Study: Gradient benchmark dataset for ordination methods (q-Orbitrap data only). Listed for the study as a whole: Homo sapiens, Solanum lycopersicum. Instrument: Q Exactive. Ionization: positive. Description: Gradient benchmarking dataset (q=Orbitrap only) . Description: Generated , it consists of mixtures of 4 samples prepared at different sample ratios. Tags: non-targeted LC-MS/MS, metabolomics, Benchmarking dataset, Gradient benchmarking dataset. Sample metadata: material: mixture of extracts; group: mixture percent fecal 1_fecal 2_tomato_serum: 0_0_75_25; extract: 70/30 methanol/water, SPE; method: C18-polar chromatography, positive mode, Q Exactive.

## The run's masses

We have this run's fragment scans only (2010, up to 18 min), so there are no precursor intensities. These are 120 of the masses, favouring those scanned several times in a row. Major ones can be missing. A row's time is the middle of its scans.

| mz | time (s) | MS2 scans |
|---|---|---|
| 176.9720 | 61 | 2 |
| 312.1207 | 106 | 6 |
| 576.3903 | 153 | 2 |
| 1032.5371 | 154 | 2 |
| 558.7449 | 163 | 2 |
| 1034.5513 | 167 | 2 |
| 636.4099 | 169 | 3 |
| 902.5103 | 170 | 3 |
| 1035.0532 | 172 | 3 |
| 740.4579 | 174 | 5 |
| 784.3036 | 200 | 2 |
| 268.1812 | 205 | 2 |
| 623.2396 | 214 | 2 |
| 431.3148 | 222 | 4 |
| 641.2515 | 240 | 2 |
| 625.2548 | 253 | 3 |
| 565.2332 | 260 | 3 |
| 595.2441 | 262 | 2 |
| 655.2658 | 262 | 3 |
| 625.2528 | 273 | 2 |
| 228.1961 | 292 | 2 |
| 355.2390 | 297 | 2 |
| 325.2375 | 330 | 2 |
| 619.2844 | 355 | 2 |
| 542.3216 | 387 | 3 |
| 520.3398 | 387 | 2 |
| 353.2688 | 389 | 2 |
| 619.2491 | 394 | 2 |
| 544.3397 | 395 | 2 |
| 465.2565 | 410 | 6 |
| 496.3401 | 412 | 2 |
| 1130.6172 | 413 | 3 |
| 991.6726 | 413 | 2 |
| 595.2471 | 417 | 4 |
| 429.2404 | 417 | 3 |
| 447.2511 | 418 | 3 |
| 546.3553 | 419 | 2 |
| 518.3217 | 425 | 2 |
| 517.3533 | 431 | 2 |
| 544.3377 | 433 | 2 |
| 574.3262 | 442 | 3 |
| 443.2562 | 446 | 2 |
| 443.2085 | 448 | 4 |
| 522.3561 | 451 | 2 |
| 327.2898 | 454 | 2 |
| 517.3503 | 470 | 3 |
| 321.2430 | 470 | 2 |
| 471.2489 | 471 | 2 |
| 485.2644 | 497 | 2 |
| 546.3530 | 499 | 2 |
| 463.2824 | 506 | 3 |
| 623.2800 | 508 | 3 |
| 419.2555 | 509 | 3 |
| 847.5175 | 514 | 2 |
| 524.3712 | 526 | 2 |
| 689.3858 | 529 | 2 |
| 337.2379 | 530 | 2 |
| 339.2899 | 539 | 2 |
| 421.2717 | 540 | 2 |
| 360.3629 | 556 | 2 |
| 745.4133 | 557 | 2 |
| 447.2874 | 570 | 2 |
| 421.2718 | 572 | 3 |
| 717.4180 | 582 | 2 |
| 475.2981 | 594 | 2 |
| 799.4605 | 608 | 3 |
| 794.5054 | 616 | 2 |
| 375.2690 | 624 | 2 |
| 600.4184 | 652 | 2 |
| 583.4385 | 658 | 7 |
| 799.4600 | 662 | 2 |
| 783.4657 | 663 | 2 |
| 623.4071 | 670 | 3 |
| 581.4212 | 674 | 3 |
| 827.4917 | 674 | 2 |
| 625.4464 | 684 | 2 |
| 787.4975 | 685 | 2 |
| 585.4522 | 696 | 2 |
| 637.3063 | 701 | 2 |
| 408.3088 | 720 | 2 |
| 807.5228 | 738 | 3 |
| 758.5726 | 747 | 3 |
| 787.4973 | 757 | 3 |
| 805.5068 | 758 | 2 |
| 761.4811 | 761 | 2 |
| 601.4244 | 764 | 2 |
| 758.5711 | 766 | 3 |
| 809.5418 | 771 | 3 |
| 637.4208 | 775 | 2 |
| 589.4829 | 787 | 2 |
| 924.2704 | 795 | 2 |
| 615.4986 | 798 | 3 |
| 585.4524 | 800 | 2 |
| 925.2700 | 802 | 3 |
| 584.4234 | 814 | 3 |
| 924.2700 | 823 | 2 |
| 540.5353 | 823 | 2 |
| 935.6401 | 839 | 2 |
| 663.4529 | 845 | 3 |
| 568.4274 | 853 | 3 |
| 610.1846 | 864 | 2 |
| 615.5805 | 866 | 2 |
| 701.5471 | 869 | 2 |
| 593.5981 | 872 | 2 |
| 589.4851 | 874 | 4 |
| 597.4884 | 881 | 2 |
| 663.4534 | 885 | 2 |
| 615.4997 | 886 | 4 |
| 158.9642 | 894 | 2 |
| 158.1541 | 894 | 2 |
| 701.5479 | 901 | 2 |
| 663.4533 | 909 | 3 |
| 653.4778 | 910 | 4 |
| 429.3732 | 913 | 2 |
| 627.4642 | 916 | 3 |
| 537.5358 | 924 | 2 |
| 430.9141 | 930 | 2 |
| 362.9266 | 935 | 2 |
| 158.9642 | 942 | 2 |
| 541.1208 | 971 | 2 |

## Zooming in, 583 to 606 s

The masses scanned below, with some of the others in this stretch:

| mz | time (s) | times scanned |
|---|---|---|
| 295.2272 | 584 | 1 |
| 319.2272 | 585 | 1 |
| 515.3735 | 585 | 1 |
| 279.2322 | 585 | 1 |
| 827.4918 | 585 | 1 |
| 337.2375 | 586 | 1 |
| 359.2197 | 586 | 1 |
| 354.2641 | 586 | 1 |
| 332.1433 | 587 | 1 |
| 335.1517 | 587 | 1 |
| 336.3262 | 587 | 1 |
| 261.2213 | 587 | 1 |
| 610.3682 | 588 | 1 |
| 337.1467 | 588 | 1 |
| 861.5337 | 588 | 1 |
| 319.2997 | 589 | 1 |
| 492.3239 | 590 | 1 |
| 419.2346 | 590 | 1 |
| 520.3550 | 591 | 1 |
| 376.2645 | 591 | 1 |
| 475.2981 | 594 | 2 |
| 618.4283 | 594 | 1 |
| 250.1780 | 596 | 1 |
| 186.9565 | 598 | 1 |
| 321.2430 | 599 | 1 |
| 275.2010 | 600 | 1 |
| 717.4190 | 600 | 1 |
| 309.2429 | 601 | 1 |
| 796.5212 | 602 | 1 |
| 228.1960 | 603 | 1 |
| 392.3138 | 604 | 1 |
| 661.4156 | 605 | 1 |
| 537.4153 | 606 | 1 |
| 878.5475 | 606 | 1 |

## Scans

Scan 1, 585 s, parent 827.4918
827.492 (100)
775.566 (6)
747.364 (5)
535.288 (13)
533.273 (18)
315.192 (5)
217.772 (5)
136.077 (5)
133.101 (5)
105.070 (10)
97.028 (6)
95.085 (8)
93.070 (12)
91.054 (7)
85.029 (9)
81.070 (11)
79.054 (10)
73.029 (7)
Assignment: Ion formula probably C45H72NaO12+. Confidence 0.56.
Peak assignments:
m/z 73.029 C3H5O2+
m/z 79.054 C6H7+
m/z 81.070 C6H9+
m/z 85.029 C4H5O2+
m/z 91.054 C7H7+
m/z 93.070 C7H9+
m/z 95.085 C7H11+
m/z 97.028 C5H5O2+
m/z 105.070 C8H9+
m/z 133.101 C10H13+
m/z 315.192 C18H28NaO3+
m/z 533.273 C27H42NaO9+
m/z 535.288 C27H44NaO9+
m/z 827.492 C45H72NaO12+ (precursor)

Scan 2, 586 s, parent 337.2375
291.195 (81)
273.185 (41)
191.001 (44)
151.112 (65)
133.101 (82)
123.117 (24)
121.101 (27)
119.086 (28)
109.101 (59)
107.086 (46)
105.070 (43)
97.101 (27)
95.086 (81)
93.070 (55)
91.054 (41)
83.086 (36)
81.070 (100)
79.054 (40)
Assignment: The ion is C20H33O4+. Confidence 0.99.
Peak assignments:
m/z 79.054 C6H7+
m/z 81.070 C6H9+
m/z 83.086 C6H11+
m/z 91.054 C7H7+
m/z 93.070 C7H9+
m/z 95.086 C7H11+
m/z 97.101 C7H13+
m/z 105.070 C8H9+
m/z 107.086 C8H11+
m/z 109.101 C8H13+
m/z 119.086 C9H11+
m/z 123.117 C9H15+
m/z 133.101 C10H13+
m/z 151.112 C10H15O+
m/z 273.185 C18H25O2+
m/z 291.195 C18H27O3+ (loss of C2H6O)

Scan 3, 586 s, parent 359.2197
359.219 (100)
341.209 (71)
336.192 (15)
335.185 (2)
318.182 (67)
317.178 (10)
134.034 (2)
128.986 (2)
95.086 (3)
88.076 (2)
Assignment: Ion formula probably C20H32NaO4+.

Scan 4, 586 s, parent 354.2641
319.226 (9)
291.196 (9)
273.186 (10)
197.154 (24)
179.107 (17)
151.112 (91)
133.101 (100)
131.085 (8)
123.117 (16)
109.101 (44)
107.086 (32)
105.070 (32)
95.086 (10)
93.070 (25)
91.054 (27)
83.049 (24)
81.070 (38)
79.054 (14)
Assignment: The ion is C20H36NO4+. Confidence 1.00.
Peak assignments:
m/z 79.054 C6H7+
m/z 81.070 C6H9+
m/z 83.049 C5H7O+
m/z 91.054 C7H7+
m/z 93.070 C7H9+
m/z 95.086 C7H11+
m/z 105.070 C8H9+
m/z 107.086 C8H11+
m/z 109.101 C8H13+
m/z 123.117 C9H15+
m/z 131.085 C10H11+
m/z 133.101 C10H13+
m/z 151.112 C10H15O+
m/z 179.107 C11H15O2+
m/z 197.154 C12H21O2+
m/z 273.186 C18H25O2+
m/z 291.196 C18H27O3+
m/z 319.226 C20H31O3+ (loss of H2O + NH3)

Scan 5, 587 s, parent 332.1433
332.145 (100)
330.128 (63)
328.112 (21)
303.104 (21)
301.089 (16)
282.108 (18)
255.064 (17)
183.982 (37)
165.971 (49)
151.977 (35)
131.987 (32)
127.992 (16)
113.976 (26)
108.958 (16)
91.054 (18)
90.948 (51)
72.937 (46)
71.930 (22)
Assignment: Probably not a sample metabolite as such: iron adduct ion, FeC18H28O2+. Confidence 0.85.

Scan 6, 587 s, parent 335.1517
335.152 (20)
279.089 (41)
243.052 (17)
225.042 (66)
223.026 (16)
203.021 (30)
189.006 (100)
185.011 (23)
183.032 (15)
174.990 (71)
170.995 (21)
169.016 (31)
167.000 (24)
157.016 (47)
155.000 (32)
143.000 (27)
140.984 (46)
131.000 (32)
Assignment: Probably not a sample metabolite as such: nickel adduct ion, NiC16H27N3O+. Confidence 0.84.

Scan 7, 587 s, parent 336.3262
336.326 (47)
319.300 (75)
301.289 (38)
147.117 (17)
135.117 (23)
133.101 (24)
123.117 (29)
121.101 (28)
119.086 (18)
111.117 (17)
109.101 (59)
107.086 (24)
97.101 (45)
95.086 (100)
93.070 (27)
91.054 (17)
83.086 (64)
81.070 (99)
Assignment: C22H42NO+; most likely C22H41NO as [M+H]+. No structure assigned. Confidence 0.95.
Peak assignments:
m/z 81.070 C6H9+
m/z 83.086 C6H11+
m/z 91.054 C7H7+
m/z 93.070 C7H9+
m/z 95.086 C7H11+
m/z 97.101 C7H13+
m/z 107.086 C8H11+
m/z 109.101 C8H13+
m/z 111.117 C8H15+
m/z 119.086 C9H11+
m/z 123.117 C9H15+
m/z 133.101 C10H13+
m/z 135.117 C10H15+
m/z 147.117 C11H15+
m/z 301.289 C22H37+ (loss of H2O + NH3)
m/z 319.300 C22H39O+ (loss of NH3)
m/z 336.326 C22H42NO+ (precursor)

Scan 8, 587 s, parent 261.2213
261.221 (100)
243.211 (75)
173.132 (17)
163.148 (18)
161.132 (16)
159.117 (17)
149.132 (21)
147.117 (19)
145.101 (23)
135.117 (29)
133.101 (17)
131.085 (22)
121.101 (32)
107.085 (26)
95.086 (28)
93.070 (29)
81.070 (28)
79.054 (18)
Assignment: The ion is C18H29O+. Confidence 1.00.
Peak assignments:
m/z 79.054 C6H7+
m/z 81.070 C6H9+
m/z 93.070 C7H9+
m/z 95.086 C7H11+
m/z 107.085 C8H11+
m/z 131.085 C10H11+
m/z 133.101 C10H13+
m/z 135.117 C10H15+
m/z 145.101 C11H13+
m/z 147.117 C11H15+
m/z 149.132 C11H17+
m/z 159.117 C12H15+
m/z 161.132 C12H17+
m/z 163.148 C12H19+ (loss of C6H10O)
m/z 173.132 C13H17+ (loss of C5H12O)
m/z 243.211 C18H27+ (loss of H2O)
m/z 261.221 C18H29O+ (precursor)

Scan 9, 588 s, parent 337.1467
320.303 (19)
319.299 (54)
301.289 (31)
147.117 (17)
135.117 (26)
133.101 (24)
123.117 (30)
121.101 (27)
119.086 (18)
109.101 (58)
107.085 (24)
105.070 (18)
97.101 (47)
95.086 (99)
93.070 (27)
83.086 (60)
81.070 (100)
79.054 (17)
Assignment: Low-mass fragments fit 147.117 C11H15+, 135.117 C10H15+, 133.101 C10H13+, 123.117 C9H15+, 119.086 C9H11+, 109.101 C8H13+, 107.085 C8H11+, 105.070 C8H9+, 97.101 C7H13+, 95.086 C7H11+, 93.070 C7H9+, 83.086 C6H11+, 81.070 C6H9+, 79.054 C6H7+. Candidate ion formulas, none certain: C21H22ClN2+ 0.26. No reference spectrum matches.

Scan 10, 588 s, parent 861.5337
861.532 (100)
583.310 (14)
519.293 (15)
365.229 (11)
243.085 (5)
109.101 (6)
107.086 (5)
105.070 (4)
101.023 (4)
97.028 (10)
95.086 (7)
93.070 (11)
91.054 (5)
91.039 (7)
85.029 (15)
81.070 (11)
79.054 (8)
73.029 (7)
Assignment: C46H78NaO13+; most likely C46H78O13 as [M+Na]+. No structure assigned. Confidence 0.92.
Peak assignments:
m/z 73.029 C3H5O2+
m/z 79.054 C6H7+
m/z 81.070 C6H9+
m/z 85.029 C4H5O2+
m/z 91.039 C3H7O3+
m/z 91.054 C7H7+
m/z 93.070 C7H9+
m/z 95.086 C7H11+
m/z 97.028 C5H5O2+
m/z 101.023 C4H5O3+
m/z 105.070 C8H9+
m/z 107.086 C8H11+
m/z 109.101 C8H13+
m/z 243.085 C9H16NaO6+
m/z 365.229 C19H34NaO5+
m/z 519.293 C27H44NaO8+
m/z 861.532 C46H78NaO13+ (precursor)

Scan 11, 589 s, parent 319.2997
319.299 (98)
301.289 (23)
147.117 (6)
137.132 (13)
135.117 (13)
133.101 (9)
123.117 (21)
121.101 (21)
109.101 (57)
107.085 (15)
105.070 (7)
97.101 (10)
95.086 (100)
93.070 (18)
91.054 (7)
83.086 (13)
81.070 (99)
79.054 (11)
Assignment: Comes out with scan 7, and the two masses fit one molecule, C22H41NO, as [M+H]+ there and [M+H-NH3]+ here. The ion is then C22H39O+.
Peak assignments:
m/z 79.054 C6H7+
m/z 81.070 C6H9+
m/z 83.086 C6H11+
m/z 91.054 C7H7+
m/z 93.070 C7H9+
m/z 95.086 C7H11+
m/z 97.101 C7H13+
m/z 105.070 C8H9+
m/z 107.085 C8H11+
m/z 109.101 C8H13+
m/z 123.117 C9H15+
m/z 133.101 C10H13+
m/z 135.117 C10H15+
m/z 137.132 C10H17+
m/z 147.117 C11H15+
m/z 301.289 C22H37+ (loss of H2O)
m/z 319.299 C22H39O+ (precursor)

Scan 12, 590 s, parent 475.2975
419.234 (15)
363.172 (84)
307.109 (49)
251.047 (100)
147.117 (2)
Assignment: C28H44O4P+; most likely C28H43O4P as [M+H]+. No structure assigned. Confidence 0.99.
Peak assignments:
m/z 251.047 C12H12O4P+
m/z 307.109 C16H20O4P+
m/z 363.172 C20H28O4P+
m/z 419.234 C24H36O4P+ (loss of C4H8)
Structure candidates for C28H43O4P [M+H]+, most likely first:
bis(2,4-ditert-butylphenyl) hydrogen phosphate, CC(C)(C)c1ccc(OP(=O)(O)Oc2ccc(C(C)(C)C)cc2C(C)(C)C)c(C(C)(C)C)c1 0.41
none of these 0.59

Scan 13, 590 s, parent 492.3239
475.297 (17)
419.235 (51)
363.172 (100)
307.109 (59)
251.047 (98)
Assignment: Appears at about the same time as scan 12, and the two masses fit one molecule, C28H43O4P, as [M+H]+ there and [M+NH4]+ here. [M+NH4]+ of C28H43O4P; a weak lead is bis(2,4-ditert-butylphenyl) hydrogen phosphate, CC(C)(C)c1ccc(OP(=O)(O)Oc2ccc(C(C)(C)C)cc2C(C)(C)C)c(C(C)(C)C)c1 or something close to it. Confidence 0.51.
Peak assignments:
m/z 251.047 C12H12O4P+
m/z 307.109 C16H20O4P+
m/z 363.172 C20H28O4P+
m/z 419.235 C24H36O4P+ (loss of C4H11N)
m/z 475.297 C28H44O4P+ (loss of NH3)
Structure candidates for C28H43O4P [M+NH4]+, most likely first:
bis(2,4-ditert-butylphenyl) hydrogen phosphate, CC(C)(C)c1ccc(OP(=O)(O)Oc2ccc(C(C)(C)C)cc2C(C)(C)C)c(C(C)(C)C)c1 0.37
bis(2,6-ditert-butylphenyl) hydrogen phosphate, CC(C)(C)c1cccc(C(C)(C)C)c1OP(=O)(O)Oc1c(C(C)(C)C)cccc1C(C)(C)C 0.04
bis(3,5-ditert-butylphenyl) hydrogen phosphate, CC(C)(C)c1cc(OP(=O)(O)Oc2cc(C(C)(C)C)cc(C(C)(C)C)c2)cc(C(C)(C)C)c1 0.03
none of these 0.56

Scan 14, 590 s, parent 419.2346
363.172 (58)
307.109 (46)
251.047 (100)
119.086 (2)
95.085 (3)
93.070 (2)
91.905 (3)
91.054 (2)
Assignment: The ion is C24H36O4P+. May be an in-source fragment. Confidence 0.99.
Peak assignments:
m/z 251.047 C12H12O4P+
m/z 307.109 C16H20O4P+
m/z 363.172 C20H28O4P+ (loss of C4H8)

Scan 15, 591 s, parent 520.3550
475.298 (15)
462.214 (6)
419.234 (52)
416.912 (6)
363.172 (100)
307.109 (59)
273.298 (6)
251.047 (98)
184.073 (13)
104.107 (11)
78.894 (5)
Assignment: [M+NH4]+ of C30H47O4P; best candidate, uncertain: bis(2,4-ditert-butylphenyl) ethyl phosphate, CCOP(=O)(Oc1ccc(C(C)(C)C)cc1C(C)(C)C)Oc1ccc(C(C)(C)C)cc1C(C)(C)C. Confidence 0.63.
Peak assignments:
m/z 184.073 C5H15NO4P+
m/z 251.047 C12H12O4P+
m/z 307.109 C16H20O4P+
m/z 363.172 C20H28O4P+
m/z 419.234 C24H36O4P+
m/z 475.298 C28H44O4P+ (loss of C2H7N)
Structure candidates for C30H47O4P [M+NH4]+, most likely first:
bis(2,4-ditert-butylphenyl) ethyl phosphate, CCOP(=O)(Oc1ccc(C(C)(C)C)cc1C(C)(C)C)Oc1ccc(C(C)(C)C)cc1C(C)(C)C 0.63
none of these 0.37

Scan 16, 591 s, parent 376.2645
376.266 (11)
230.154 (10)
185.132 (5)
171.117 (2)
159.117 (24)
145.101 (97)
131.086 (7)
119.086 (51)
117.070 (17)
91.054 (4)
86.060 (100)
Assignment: Ion formula probably C26H34NO+. Confidence 0.58.
Peak assignments:
m/z 86.060 C4H8NO+
m/z 117.070 C9H9+
m/z 119.086 C9H11+
m/z 131.086 C10H11+
m/z 145.101 C11H13+
m/z 159.117 C12H15+
m/z 185.132 C14H17+
m/z 230.154 C15H20NO+
m/z 376.266 C26H34NO+ (precursor)

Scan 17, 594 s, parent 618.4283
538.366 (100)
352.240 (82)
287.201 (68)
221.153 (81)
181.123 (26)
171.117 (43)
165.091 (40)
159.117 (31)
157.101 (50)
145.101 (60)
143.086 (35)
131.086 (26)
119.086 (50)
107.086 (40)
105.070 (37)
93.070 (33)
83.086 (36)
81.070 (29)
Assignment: Low-mass fragments fit 171.117 C13H15+, 159.117 C12H15+, 157.101 C12H13+, 145.101 C11H13+, 143.086 C11H11+, 131.086 C10H11+, 119.086 C9H11+, 107.086 C8H11+, 105.070 C8H9+, 93.070 C7H9+, 83.086 C6H11+, 81.070 C6H9+. Candidate ion formulas, none certain: C36H61NO5P+ 0.28. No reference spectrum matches.

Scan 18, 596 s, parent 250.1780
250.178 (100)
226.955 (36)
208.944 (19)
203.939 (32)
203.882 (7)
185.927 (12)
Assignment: Likely inorganic or metal-containing ion. Confidence 0.80.

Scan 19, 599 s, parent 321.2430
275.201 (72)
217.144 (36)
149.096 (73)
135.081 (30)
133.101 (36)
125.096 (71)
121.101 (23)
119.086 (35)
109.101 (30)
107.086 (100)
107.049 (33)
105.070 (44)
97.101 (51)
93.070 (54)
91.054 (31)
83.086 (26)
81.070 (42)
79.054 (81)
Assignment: Tentatively the lipid FA 18:4;O ethyl ester (C20H32O3, [M+H]+). Confidence 0.60.
Peak assignments:
m/z 79.054 C6H7+
m/z 81.070 C6H9+
m/z 83.086 C6H11+
m/z 91.054 C7H7+
m/z 93.070 C7H9+
m/z 97.101 C7H13+
m/z 105.070 C8H9+
m/z 107.049 C7H7O+
m/z 107.086 C8H11+
m/z 109.101 C8H13+
m/z 119.086 C9H11+
m/z 125.096 C8H13O+
m/z 133.101 C10H13+
m/z 135.081 C9H11O+
m/z 149.096 C10H13O+
m/z 275.201 C18H27O2+ (loss of C2H6O)

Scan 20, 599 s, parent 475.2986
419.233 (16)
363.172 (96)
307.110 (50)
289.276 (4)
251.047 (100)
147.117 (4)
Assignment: Elutes with scan 13, and together they fit one molecule, C28H43O4P, as [M+NH4]+ there and [M+H]+ here. So this ion is probably C28H44O4P+.
Peak assignments:
m/z 251.047 C12H12O4P+
m/z 307.110 C16H20O4P+
m/z 363.172 C20H28O4P+
Structure candidates for C28H43O4P [M+H]+, most likely first:
bis(2,4-ditert-butylphenyl) hydrogen phosphate, CC(C)(C)c1ccc(OP(=O)(O)Oc2ccc(C(C)(C)C)cc2C(C)(C)C)c(C(C)(C)C)c1 0.41
none of these 0.59

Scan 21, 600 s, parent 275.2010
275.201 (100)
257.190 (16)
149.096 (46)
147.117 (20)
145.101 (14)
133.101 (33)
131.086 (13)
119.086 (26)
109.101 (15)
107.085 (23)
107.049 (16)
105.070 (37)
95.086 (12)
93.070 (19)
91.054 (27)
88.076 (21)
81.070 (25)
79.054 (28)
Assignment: Mass differences fit H2O to 257.190. Low-mass fragments fit 149.096 C10H13O+, 147.117 C11H15+, 145.101 C11H13+, 133.101 C10H13+, 131.086 C10H11+, 119.086 C9H11+, 109.101 C8H13+, 107.085 C8H11+, 107.049 C7H7O+, 105.070 C8H9+, 95.086 C7H11+, 93.070 C7H9+, 91.054 C7H7+, 81.070 C6H9+, 79.054 C6H7+. Possible markers: 91.054 (benzyl or tropylium). No formula scored well. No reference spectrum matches.

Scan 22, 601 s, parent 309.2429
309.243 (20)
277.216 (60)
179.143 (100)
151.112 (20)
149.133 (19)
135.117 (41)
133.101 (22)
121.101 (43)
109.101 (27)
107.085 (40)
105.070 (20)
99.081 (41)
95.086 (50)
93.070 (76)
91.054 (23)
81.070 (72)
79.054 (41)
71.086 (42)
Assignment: Tentatively the lipid FA 18:3;O methyl ester (C19H32O3, [M+H]+). Confidence 0.64.
Peak assignments:
m/z 71.086 C5H11+
m/z 79.054 C6H7+
m/z 81.070 C6H9+
m/z 91.054 C7H7+
m/z 93.070 C7H9+
m/z 95.086 C7H11+
m/z 99.081 C6H11O+
m/z 105.070 C8H9+
m/z 107.085 C8H11+
m/z 109.101 C8H13+
m/z 133.101 C10H13+
m/z 135.117 C10H15+
m/z 149.133 C11H17+
m/z 151.112 C10H15O+
m/z 179.143 C12H19O+
m/z 277.216 C18H29O2+ (loss of CH4O)
m/z 309.243 C19H33O3+ (precursor)

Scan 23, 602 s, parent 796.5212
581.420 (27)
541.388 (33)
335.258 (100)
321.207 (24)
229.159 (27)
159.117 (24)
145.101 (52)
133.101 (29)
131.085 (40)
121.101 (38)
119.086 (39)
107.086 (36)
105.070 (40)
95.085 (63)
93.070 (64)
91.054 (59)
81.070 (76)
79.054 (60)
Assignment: Ion formula probably C43H74NO12+. Another ion of the same compound would help confirm this. Confidence 0.62.
Peak assignments:
m/z 79.054 C6H7+
m/z 81.070 C6H9+
m/z 91.054 C7H7+
m/z 93.070 C7H9+
m/z 95.085 C7H11+
m/z 105.070 C8H9+
m/z 107.086 C8H11+
m/z 119.086 C9H11+
m/z 131.085 C10H11+
m/z 133.101 C10H13+
m/z 145.101 C11H13+
m/z 159.117 C12H15+
m/z 229.159 C16H21O+
m/z 321.207 C19H29O4+
m/z 335.258 C21H35O3+
m/z 541.388 C34H53O5+

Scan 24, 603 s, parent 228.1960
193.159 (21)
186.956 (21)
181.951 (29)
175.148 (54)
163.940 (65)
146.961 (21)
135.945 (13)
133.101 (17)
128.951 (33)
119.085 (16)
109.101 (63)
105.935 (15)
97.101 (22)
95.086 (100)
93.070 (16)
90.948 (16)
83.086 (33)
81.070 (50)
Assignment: The ion is C13H26NO2+. Confidence 1.00.
Peak assignments:
m/z 81.070 C6H9+
m/z 83.086 C6H11+
m/z 93.070 C7H9+
m/z 95.086 C7H11+
m/z 97.101 C7H13+
m/z 109.101 C8H13+
m/z 119.085 C9H11+
m/z 133.101 C10H13+
m/z 175.148 C13H19+ (loss of 2 H2O + NH3)
m/z 193.159 C13H21O+ (loss of H2O + NH3)

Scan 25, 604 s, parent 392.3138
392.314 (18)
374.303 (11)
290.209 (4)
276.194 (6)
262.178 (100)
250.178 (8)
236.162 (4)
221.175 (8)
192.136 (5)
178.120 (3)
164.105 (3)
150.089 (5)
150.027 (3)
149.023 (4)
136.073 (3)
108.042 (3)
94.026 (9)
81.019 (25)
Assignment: Mass differences fit H2O to 374.303. Candidate ion formulas, none certain: C22H43NNaO3+ 0.18. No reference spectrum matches.

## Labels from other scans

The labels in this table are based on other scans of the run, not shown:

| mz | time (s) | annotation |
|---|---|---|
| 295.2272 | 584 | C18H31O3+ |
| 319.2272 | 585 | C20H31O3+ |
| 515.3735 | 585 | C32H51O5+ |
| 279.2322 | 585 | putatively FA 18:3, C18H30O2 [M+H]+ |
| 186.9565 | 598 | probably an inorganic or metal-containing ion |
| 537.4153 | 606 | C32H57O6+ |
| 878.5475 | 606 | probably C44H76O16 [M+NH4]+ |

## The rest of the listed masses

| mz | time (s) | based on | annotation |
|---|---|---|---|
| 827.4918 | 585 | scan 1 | tentatively C45H72NaO12+ |
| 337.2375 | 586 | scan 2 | C20H33O4+ |
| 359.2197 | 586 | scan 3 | tentatively C20H32NaO4+ |
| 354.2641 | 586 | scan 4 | C20H36NO4+ |
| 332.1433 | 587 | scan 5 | probably an iron adduct ion |
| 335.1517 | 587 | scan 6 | probably a nickel adduct ion |
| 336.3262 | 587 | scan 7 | probably C22H41NO [M+H]+ |
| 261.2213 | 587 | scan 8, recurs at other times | C18H29O+ (perhaps background, or a peak's tail) |
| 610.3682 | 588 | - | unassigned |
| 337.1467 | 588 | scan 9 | unassigned |
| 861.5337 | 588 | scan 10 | probably C46H78O13 [M+Na]+ |
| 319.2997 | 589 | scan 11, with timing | probably [M+H-NH3]+ of the molecule that gives 336.3262 (C22H41NO) |
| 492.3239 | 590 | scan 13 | tentatively bis(2,4-ditert-butylphenyl) hydrogen phosphate or an isomer, C28H43O4P [M+NH4]+, usually a lab contaminant |
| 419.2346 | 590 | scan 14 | C24H36O4P+ |
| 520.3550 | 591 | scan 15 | tentatively bis(2,4-ditert-butylphenyl) ethyl phosphate, C30H47O4P [M+NH4]+, usually a lab contaminant |
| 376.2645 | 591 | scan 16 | tentatively C26H34NO+ |
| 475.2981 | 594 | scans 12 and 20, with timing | probably [M+H]+ of the molecule that gives 492.3239 (C28H43O4P), usually a lab contaminant |
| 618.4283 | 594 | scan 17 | unassigned |
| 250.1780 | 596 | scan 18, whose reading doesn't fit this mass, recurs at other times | unassigned (perhaps background, or a peak's tail) |
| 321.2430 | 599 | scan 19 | tentatively FA 18:4;O ethyl ester, C20H32O3 [M+H]+ |
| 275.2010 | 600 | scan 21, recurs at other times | unassigned (perhaps background, or a peak's tail) |
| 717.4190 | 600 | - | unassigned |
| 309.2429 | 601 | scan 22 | tentatively FA 18:3;O methyl ester, C19H32O3 [M+H]+ |
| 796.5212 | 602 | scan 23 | tentatively C43H74NO12+ |
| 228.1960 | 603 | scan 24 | C13H26NO2+ |
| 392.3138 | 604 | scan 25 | unassigned |
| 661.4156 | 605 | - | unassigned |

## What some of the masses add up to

- At 587 s, 2 masses probably come from one molecule, C22H41NO: 336.3262 [M+H]+ and 319.2997 [M+H-NH3]+.
- At 590 s, 2 masses probably come from one molecule, tentatively bis(2,4-ditert-butylphenyl) hydrogen phosphate or an isomer (C28H43O4P), usually a lab contaminant: 492.3239 [M+NH4]+ and 475.2981 [M+H]+.